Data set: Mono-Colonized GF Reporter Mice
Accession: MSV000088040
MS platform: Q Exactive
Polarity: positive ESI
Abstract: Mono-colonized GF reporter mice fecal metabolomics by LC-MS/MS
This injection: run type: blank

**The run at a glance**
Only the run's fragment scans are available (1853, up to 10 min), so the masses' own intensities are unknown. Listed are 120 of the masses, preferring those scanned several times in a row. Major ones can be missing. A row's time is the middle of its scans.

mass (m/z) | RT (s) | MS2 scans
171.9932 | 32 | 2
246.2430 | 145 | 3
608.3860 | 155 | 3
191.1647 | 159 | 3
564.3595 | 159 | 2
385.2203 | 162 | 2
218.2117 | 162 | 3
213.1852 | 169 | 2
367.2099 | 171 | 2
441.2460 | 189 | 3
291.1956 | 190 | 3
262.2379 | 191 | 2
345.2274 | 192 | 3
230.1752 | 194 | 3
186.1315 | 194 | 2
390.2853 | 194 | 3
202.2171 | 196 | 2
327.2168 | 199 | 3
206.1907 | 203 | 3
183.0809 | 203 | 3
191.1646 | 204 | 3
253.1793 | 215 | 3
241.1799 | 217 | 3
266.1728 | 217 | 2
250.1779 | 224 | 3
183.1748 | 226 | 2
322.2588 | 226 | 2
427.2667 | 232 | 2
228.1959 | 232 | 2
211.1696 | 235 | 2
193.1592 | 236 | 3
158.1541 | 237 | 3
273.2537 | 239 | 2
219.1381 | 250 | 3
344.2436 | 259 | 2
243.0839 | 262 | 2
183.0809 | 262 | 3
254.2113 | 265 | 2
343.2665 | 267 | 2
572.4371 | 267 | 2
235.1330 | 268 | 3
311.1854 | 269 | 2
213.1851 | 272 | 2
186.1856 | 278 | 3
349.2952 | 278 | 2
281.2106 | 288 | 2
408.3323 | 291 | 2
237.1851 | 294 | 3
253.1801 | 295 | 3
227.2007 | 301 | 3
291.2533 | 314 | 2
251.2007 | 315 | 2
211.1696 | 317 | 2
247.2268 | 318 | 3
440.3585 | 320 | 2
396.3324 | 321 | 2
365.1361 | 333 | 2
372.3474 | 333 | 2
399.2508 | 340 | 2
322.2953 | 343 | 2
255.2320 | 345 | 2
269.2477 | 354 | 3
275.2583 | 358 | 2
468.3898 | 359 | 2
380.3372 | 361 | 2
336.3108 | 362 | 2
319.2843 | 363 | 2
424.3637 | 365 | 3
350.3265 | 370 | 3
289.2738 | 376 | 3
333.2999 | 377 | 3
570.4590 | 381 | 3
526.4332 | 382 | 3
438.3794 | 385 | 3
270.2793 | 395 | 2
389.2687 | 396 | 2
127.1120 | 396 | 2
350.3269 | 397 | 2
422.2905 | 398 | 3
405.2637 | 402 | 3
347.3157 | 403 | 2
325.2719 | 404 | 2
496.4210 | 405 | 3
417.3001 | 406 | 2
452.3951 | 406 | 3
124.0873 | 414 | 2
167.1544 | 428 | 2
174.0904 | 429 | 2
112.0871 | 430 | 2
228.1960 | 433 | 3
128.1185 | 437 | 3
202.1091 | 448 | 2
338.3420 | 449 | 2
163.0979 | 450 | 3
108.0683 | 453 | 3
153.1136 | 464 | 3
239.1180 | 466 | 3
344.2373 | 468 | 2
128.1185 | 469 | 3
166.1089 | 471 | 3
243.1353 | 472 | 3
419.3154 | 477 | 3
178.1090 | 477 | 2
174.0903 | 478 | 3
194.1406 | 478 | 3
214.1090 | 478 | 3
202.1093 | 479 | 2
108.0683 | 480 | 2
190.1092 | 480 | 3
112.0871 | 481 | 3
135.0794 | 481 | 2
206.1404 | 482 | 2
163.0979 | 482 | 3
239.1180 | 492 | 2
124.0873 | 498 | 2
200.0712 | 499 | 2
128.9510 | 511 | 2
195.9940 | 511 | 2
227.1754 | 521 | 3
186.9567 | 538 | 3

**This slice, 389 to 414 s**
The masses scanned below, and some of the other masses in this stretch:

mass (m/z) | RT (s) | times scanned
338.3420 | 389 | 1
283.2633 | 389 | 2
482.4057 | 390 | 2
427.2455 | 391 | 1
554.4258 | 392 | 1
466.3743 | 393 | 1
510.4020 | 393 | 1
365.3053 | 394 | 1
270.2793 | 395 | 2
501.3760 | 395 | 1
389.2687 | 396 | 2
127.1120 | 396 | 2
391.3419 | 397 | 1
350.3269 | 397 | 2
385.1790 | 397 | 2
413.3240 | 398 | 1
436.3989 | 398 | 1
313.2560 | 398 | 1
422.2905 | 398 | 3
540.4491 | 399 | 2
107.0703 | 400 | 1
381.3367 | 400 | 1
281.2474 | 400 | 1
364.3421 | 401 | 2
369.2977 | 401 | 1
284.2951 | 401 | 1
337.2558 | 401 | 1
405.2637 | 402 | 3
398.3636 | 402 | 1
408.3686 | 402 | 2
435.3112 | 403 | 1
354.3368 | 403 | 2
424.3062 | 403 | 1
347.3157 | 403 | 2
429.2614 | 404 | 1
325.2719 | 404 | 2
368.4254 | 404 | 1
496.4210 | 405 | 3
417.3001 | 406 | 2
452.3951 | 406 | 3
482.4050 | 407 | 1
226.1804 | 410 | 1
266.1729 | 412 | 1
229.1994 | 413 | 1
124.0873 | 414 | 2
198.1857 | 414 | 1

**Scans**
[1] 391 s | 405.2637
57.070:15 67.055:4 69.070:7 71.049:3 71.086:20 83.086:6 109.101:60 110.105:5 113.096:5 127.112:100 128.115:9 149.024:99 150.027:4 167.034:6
Ion C24H37O5+, likely [M+H]+ of C24H36O5; structure open.
Peak assignments:
57.070 C4H9+
69.070 C5H9+
71.086 C5H11+
83.086 C6H11+
109.101 C8H13+
113.096 C7H13O+
127.112 C8H15O+
149.024 C8H5O3+
167.034 C8H7O4+

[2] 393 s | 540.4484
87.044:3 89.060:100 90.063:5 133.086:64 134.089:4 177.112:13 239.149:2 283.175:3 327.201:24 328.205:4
[M+NH4]+ of C28H58O8; a weak lead is CCCCCCCCCCCCCCOCCOCCOCCOCCOCCOCCOCCO or something close to it.
Peak assignments:
327.201 C14H31O8+

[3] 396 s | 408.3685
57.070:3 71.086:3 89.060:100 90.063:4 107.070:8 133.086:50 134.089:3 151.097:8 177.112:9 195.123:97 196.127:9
[M+NH4]+ of C22H46O5; a weak lead is 2-[2-[2-(2-tetradecoxyethoxy)ethoxy]ethoxy]ethanol, CCCCCCCCCCCCCCOCCOCCOCCOCCO or something close to it. Class: Organooxygen compounds.
Peak assignments:
107.070 C4H11O3+
151.097 C6H15O4+
195.123 C8H19O5+

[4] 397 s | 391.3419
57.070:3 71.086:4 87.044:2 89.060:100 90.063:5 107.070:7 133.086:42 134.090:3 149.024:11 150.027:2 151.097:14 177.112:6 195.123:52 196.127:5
[M+H]+ of C22H46O5; probably 2-[2-[2-(2-tetradecoxyethoxy)ethoxy]ethoxy]ethanol, CCCCCCCCCCCCCCOCCOCCOCCOCCO or a near isomer.
Peak assignments:
107.070 C4H11O3+
151.097 C6H15O4+
195.123 C8H19O5+

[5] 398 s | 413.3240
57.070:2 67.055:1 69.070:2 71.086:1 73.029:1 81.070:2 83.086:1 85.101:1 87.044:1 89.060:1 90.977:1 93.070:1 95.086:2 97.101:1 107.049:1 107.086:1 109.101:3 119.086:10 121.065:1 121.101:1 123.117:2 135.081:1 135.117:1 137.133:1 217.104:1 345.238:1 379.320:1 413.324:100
Appears at about the same time as scan 4, and together they fit one molecule, C22H46O5, as [M+H]+ there and [M+Na]+ here. [M+Na]+ of C22H46O5; a weak lead is 2-[2-[2-(2-tetradecoxyethoxy)ethoxy]ethoxy]ethanol, CCCCCCCCCCCCCCOCCOCCOCCOCCO or something close to it. Another ion of the same compound would help confirm this.
Peak assignments:
57.070 C4H9+
67.055 C5H7+
69.070 C5H9+
71.086 C5H11+
73.029 C3H5O2+
81.070 C6H9+
83.086 C6H11+
85.101 C6H13+
87.044 C4H7O2+
93.070 C7H9+
95.086 C7H11+
97.101 C7H13+
107.049 C7H7O+
107.086 C8H11+
109.101 C8H13+
119.086 C9H11+
121.065 C8H9O+
123.117 C9H15+
135.081 C9H11O+
135.117 C10H15+
137.133 C10H17+
217.104 C8H18NaO5+
413.324 precursor

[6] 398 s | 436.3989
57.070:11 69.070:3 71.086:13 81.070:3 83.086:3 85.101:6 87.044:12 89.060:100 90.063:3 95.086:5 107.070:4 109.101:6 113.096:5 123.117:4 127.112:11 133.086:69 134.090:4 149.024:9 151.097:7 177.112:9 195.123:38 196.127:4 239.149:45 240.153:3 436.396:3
[M+NH4]+ of C24H50O5; a weak lead is 2-[2-[2-(2-hexadecoxyethoxy)ethoxy]ethoxy]ethanol, CCCCCCCCCCCCCCCCOCCOCCOCCOCCO or something close to it.
Peak assignments:
57.070 C4H9+
71.086 C5H11+
85.101 C6H13+
87.044 C4H7O2+
95.086 C7H11+
109.101 C8H13+
113.096 C7H13O+
127.112 C8H15O+
151.097 C6H15O4+
195.123 C8H19O5+
436.396 precursor

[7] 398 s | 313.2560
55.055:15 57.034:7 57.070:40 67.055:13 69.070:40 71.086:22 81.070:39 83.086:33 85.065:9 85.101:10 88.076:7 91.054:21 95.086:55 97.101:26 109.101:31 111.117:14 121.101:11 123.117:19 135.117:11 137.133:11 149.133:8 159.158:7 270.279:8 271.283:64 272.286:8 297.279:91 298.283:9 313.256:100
Low-mass fragments fit 137.133 C10H17+, 123.117 C9H15+, 111.117 C8H15+, 109.101 C8H13+, 97.101 C7H13+, 95.086 C7H11+, 91.054 C7H7+, 88.076 C4H10NO+, 85.101 C6H13+, 85.065 C5H9O+, 83.086 C6H11+, 81.070 C6H9+, 71.086 C5H11+, 69.070 C5H9+, 67.055 C5H7+, 57.070 C4H9+, 57.034 C3H5O+, 55.055 C4H7+. Possible markers: 91.054 (benzyl or tropylium). Formula: undetermined. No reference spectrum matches.

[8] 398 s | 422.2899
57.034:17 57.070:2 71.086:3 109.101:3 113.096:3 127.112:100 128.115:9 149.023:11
Elutes with scan 1, and the two masses fit one molecule, C24H36O5, as [M+H]+ there and [M+NH4]+ here. That would make the ion C24H40NO5+.
Peak assignments:
57.034 C3H5O+
127.112 C8H15O+
149.023 C8H5O3+

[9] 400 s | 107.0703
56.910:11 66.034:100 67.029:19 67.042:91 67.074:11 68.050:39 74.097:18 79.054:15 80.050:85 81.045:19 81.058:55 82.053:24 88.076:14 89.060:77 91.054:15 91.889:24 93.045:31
Mass differences fit H2O to 89.060. Low-mass fragments fit 89.060 C4H9O2+. Possible markers: 89.060 (polyethylene glycol unit). Formula: undetermined. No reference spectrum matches.

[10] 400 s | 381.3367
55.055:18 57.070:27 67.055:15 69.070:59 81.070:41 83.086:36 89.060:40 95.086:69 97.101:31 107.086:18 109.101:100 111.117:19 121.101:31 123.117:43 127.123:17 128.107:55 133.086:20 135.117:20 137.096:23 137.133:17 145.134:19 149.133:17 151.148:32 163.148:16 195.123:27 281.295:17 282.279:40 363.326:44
The ion is C24H45O3+.
Peak assignments:
55.055 C4H7+
57.070 C4H9+
67.055 C5H7+
69.070 C5H9+
81.070 C6H9+
83.086 C6H11+
95.086 C7H11+
97.101 C7H13+
107.086 C8H11+
109.101 C8H13+
111.117 C8H15+
123.117 C9H15+
135.117 C10H15+
137.096 C9H13O+
137.133 C10H17+
149.133 C11H17+
151.148 C11H19+
163.148 C12H19+
363.326 C24H43O2+

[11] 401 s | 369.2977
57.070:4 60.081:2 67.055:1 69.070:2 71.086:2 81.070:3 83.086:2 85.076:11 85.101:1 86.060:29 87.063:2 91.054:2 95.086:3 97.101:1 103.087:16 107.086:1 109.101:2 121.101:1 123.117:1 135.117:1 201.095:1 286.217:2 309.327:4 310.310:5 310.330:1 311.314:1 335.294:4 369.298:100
The ion is C20H42NaO4+. Another ion of the same compound would help confirm this.

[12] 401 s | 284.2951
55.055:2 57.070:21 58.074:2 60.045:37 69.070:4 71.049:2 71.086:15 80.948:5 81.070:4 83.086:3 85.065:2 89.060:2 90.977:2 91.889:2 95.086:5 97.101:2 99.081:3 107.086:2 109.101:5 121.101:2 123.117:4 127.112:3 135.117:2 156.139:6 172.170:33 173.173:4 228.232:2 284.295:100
The ion is C18H38NO+. May be an in-source fragment.
Peak assignments:
55.055 C4H7+
57.070 C4H9+
60.045 C2H6NO+
69.070 C5H9+
71.049 C4H7O+
71.086 C5H11+
81.070 C6H9+
83.086 C6H11+
85.065 C5H9O+
95.086 C7H11+
97.101 C7H13+
99.081 C6H11O+
107.086 C8H11+
109.101 C8H13+
123.117 C9H15+
127.112 C8H15O+
135.117 C10H15+
156.139 C9H18NO+
172.170 C10H22NO+
228.232 C14H30NO+
284.295 precursor

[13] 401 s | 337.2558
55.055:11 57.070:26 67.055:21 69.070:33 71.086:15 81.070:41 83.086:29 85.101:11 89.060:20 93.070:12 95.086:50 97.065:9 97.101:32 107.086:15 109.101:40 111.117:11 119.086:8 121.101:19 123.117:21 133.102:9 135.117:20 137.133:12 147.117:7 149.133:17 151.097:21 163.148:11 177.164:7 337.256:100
Low-mass fragments fit 163.148 C12H19+, 149.133 C11H17+, 147.117 C11H15+, 137.133 C10H17+, 135.117 C10H15+, 133.102 C10H13+, 123.117 C9H15+, 119.086 C9H11+, 111.117 C8H15+, 109.101 C8H13+, 107.086 C8H11+, 97.101 C7H13+, 97.065 C6H9O+, 95.086 C7H11+, 93.070 C7H9+, 89.060 C4H9O2+, 85.101 C6H13+, 83.086 C6H11+, 81.070 C6H9+, 71.086 C5H11+, 69.070 C5H9+, 67.055 C5H7+, 57.070 C4H9+, 55.055 C4H7+. Possible markers: 89.060 (polyethylene glycol unit). Formula: undetermined. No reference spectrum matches.

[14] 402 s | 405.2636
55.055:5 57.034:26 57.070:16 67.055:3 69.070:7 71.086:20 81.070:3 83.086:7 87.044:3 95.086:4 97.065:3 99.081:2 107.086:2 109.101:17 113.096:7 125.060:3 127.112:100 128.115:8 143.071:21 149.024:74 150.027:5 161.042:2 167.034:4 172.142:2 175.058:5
Ion C24H37O5+, likely [M+H]+ of C24H36O5; structure open.
Peak assignments:
55.055 C4H7+
57.034 C3H5O+
57.070 C4H9+
69.070 C5H9+
71.086 C5H11+
83.086 C6H11+
109.101 C8H13+
113.096 C7H13O+
127.112 C8H15O+
143.071 C7H11O3+
149.024 C8H5O3+

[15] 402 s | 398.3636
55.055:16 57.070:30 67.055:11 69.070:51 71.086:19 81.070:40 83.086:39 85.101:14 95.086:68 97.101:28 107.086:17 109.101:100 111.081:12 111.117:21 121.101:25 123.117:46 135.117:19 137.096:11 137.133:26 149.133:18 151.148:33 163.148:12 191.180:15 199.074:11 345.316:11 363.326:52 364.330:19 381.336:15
Ion C24H48NO3+, likely [M+NH4]+ of C24H44O3; structure open.
Peak assignments:
55.055 C4H7+
57.070 C4H9+
67.055 C5H7+
69.070 C5H9+
71.086 C5H11+
81.070 C6H9+
83.086 C6H11+
85.101 C6H13+
95.086 C7H11+
97.101 C7H13+
107.086 C8H11+
109.101 C8H13+
111.081 C7H11O+
111.117 C8H15+
123.117 C9H15+
135.117 C10H15+
137.096 C9H13O+
137.133 C10H17+
149.133 C11H17+
151.148 C11H19+
163.148 C12H19+
191.180 C14H23+
345.316 C24H41O+
363.326 C24H43O2+
381.336 C24H45O3+

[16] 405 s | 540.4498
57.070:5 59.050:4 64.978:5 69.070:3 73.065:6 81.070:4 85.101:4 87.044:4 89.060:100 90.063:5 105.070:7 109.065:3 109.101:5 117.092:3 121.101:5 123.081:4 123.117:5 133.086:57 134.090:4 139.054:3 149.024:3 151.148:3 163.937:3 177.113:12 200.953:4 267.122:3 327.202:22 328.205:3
[M+NH4]+ of C28H58O8; a weak lead is CCCCCCCCCCCCCCOCCOCCOCCOCCOCCOCCOCCO or something close to it.
Peak assignments:
57.070 C4H9+
59.050 C3H7O+
73.065 C4H9O+
87.044 C4H7O2+
105.070 C8H9+
109.101 C8H13+
123.081 C8H11O+
123.117 C9H15+
327.202 C14H31O8+

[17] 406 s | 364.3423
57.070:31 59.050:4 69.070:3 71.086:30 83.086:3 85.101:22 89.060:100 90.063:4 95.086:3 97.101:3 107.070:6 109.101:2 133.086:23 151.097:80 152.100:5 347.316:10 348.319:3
[M+NH4]+ of C20H42O4; a weak lead is 2-[2-(2-tetradecoxyethoxy)ethoxy]ethanol, CCCCCCCCCCCCCCOCCOCCOCCO or something close to it.
Peak assignments:
57.070 C4H9+
59.050 C3H7O+
71.086 C5H11+
85.101 C6H13+
107.070 C4H11O3+
151.097 C6H15O4+
347.316 C20H43O4+

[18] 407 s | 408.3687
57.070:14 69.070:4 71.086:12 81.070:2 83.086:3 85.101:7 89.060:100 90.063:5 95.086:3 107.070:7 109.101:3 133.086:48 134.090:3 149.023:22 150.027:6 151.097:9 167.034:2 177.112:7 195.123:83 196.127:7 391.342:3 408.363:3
[M+NH4]+ of C22H46O5; a weak lead is 2-[2-[2-(2-tetradecoxyethoxy)ethoxy]ethoxy]ethanol, CCCCCCCCCCCCCCOCCOCCOCCOCCO or something close to it. Class: Organooxygen compounds.
Peak assignments:
57.070 C4H9+
69.070 C5H9+
71.086 C5H11+
85.101 C6H13+
107.070 C4H11O3+
151.097 C6H15O4+
195.123 C8H19O5+

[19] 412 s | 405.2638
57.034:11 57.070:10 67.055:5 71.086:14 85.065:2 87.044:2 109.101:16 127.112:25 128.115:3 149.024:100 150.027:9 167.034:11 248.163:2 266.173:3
Ion C24H37O5+, likely [M+H]+ of C24H36O5; structure open.
Peak assignments:
57.034 C3H5O+
57.070 C4H9+
67.055 C5H7+
71.086 C5H11+
109.101 C8H13+
127.112 C8H15O+
149.024 C8H5O3+
167.034 C8H7O4+

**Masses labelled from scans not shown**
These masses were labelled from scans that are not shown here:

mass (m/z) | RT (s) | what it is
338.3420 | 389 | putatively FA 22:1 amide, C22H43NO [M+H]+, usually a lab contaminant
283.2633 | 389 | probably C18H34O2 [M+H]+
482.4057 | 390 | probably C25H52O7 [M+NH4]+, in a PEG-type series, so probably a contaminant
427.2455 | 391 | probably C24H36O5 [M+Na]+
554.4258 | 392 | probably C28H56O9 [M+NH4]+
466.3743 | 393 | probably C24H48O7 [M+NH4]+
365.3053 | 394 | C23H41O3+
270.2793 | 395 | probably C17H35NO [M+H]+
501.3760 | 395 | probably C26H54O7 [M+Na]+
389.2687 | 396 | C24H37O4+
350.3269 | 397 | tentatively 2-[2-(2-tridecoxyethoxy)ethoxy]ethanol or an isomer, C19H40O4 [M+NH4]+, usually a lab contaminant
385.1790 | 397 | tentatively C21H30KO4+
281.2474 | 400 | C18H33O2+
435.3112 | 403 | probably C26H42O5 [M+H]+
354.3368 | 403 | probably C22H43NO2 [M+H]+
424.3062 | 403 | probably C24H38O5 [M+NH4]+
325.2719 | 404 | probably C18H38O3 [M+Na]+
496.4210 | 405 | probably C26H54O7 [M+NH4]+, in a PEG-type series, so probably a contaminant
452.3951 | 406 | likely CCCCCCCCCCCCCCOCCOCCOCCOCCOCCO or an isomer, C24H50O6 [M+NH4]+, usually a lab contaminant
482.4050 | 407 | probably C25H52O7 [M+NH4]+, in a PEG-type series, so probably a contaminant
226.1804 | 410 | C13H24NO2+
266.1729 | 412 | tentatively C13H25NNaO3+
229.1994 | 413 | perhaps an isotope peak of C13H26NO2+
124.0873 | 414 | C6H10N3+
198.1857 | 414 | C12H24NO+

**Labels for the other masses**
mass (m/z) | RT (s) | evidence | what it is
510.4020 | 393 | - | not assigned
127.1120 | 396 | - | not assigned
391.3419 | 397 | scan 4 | likely 2-[2-[2-(2-tetradecoxyethoxy)ethoxy]ethoxy]ethanol or an isomer, C22H46O5 [M+H]+, usually a lab contaminant
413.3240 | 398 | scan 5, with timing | probably [M+Na]+ of the molecule that gives 391.3419 (C22H46O5), usually a lab contaminant
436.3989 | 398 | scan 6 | tentatively 2-[2-[2-(2-hexadecoxyethoxy)ethoxy]ethoxy]ethanol or an isomer, C24H50O5 [M+NH4]+, usually a lab contaminant
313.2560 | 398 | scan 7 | not assigned
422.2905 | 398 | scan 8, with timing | probably [M+NH4]+ of the molecule that gives 405.2637 (C24H36O5)
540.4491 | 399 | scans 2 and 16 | tentatively CCCCCCCCCCCCCCOCCOCCOCCOCCOCCOCCOCCO or an isomer, C28H58O8 [M+NH4]+, usually a lab contaminant
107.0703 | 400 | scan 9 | not assigned
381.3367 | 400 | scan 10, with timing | probably [M+H]+ of the molecule that gives 398.3636 (C24H44O3)
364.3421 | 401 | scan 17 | tentatively 2-[2-(2-tetradecoxyethoxy)ethoxy]ethanol or an isomer, C20H42O4 [M+NH4]+, usually a lab contaminant
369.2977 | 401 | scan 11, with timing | probably [M+Na]+ of the molecule that gives 364.3421 (tentatively 2-[2-(2-tetradecoxyethoxy)ethoxy]ethanol or an isomer), usually a lab contaminant
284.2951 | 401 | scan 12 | probably C18H38NO+
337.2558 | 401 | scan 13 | not assigned
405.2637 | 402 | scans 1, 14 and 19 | probably C24H36O5 [M+H]+
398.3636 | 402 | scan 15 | probably C24H44O3 [M+NH4]+
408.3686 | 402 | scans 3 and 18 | tentatively 2-[2-[2-(2-tetradecoxyethoxy)ethoxy]ethoxy]ethanol or an isomer, C22H46O5 [M+NH4]+, usually a lab contaminant
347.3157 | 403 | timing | probably [M+H]+ of the molecule that gives 364.3421 (tentatively 2-[2-(2-tetradecoxyethoxy)ethoxy]ethanol or an isomer), usually a lab contaminant
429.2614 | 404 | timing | probably [M+Na]+ of the molecule that gives 424.3062 (C24H38O5)
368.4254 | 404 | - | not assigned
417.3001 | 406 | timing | probably [M+H-H2O]+ of the molecule that gives 435.3112 (C26H42O5)

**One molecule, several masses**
- At 397 s, 2 masses probably come from one molecule, likely 2-[2-[2-(2-tetradecoxyethoxy)ethoxy]ethoxy]ethanol or an isomer (C22H46O5), usually a lab contaminant: 391.3419 [M+H]+ and 413.3240 [M+Na]+.
- At 401 s, 3 masses probably come from one molecule, tentatively 2-[2-(2-tetradecoxyethoxy)ethoxy]ethanol or an isomer (C20H42O4), usually a lab contaminant: 364.3421 [M+NH4]+, 347.3157 [M+H]+ and 369.2977 [M+Na]+.
- At 402 s, 2 masses probably come from one molecule, C24H36O5: 405.2637 [M+H]+ and 422.2905 [M+NH4]+.
- At 402 s, 2 masses probably come from one molecule, C24H44O3: 398.3636 [M+NH4]+ and 381.3367 [M+H]+.
- At 403 s, 2 masses probably come from one molecule, C26H42O5: 435.3112 [M+H]+ and 417.3001 [M+H-H2O]+.
- At 403 s, 2 masses probably come from one molecule, C24H38O5: 424.3062 [M+NH4]+ and 429.2614 [M+Na]+.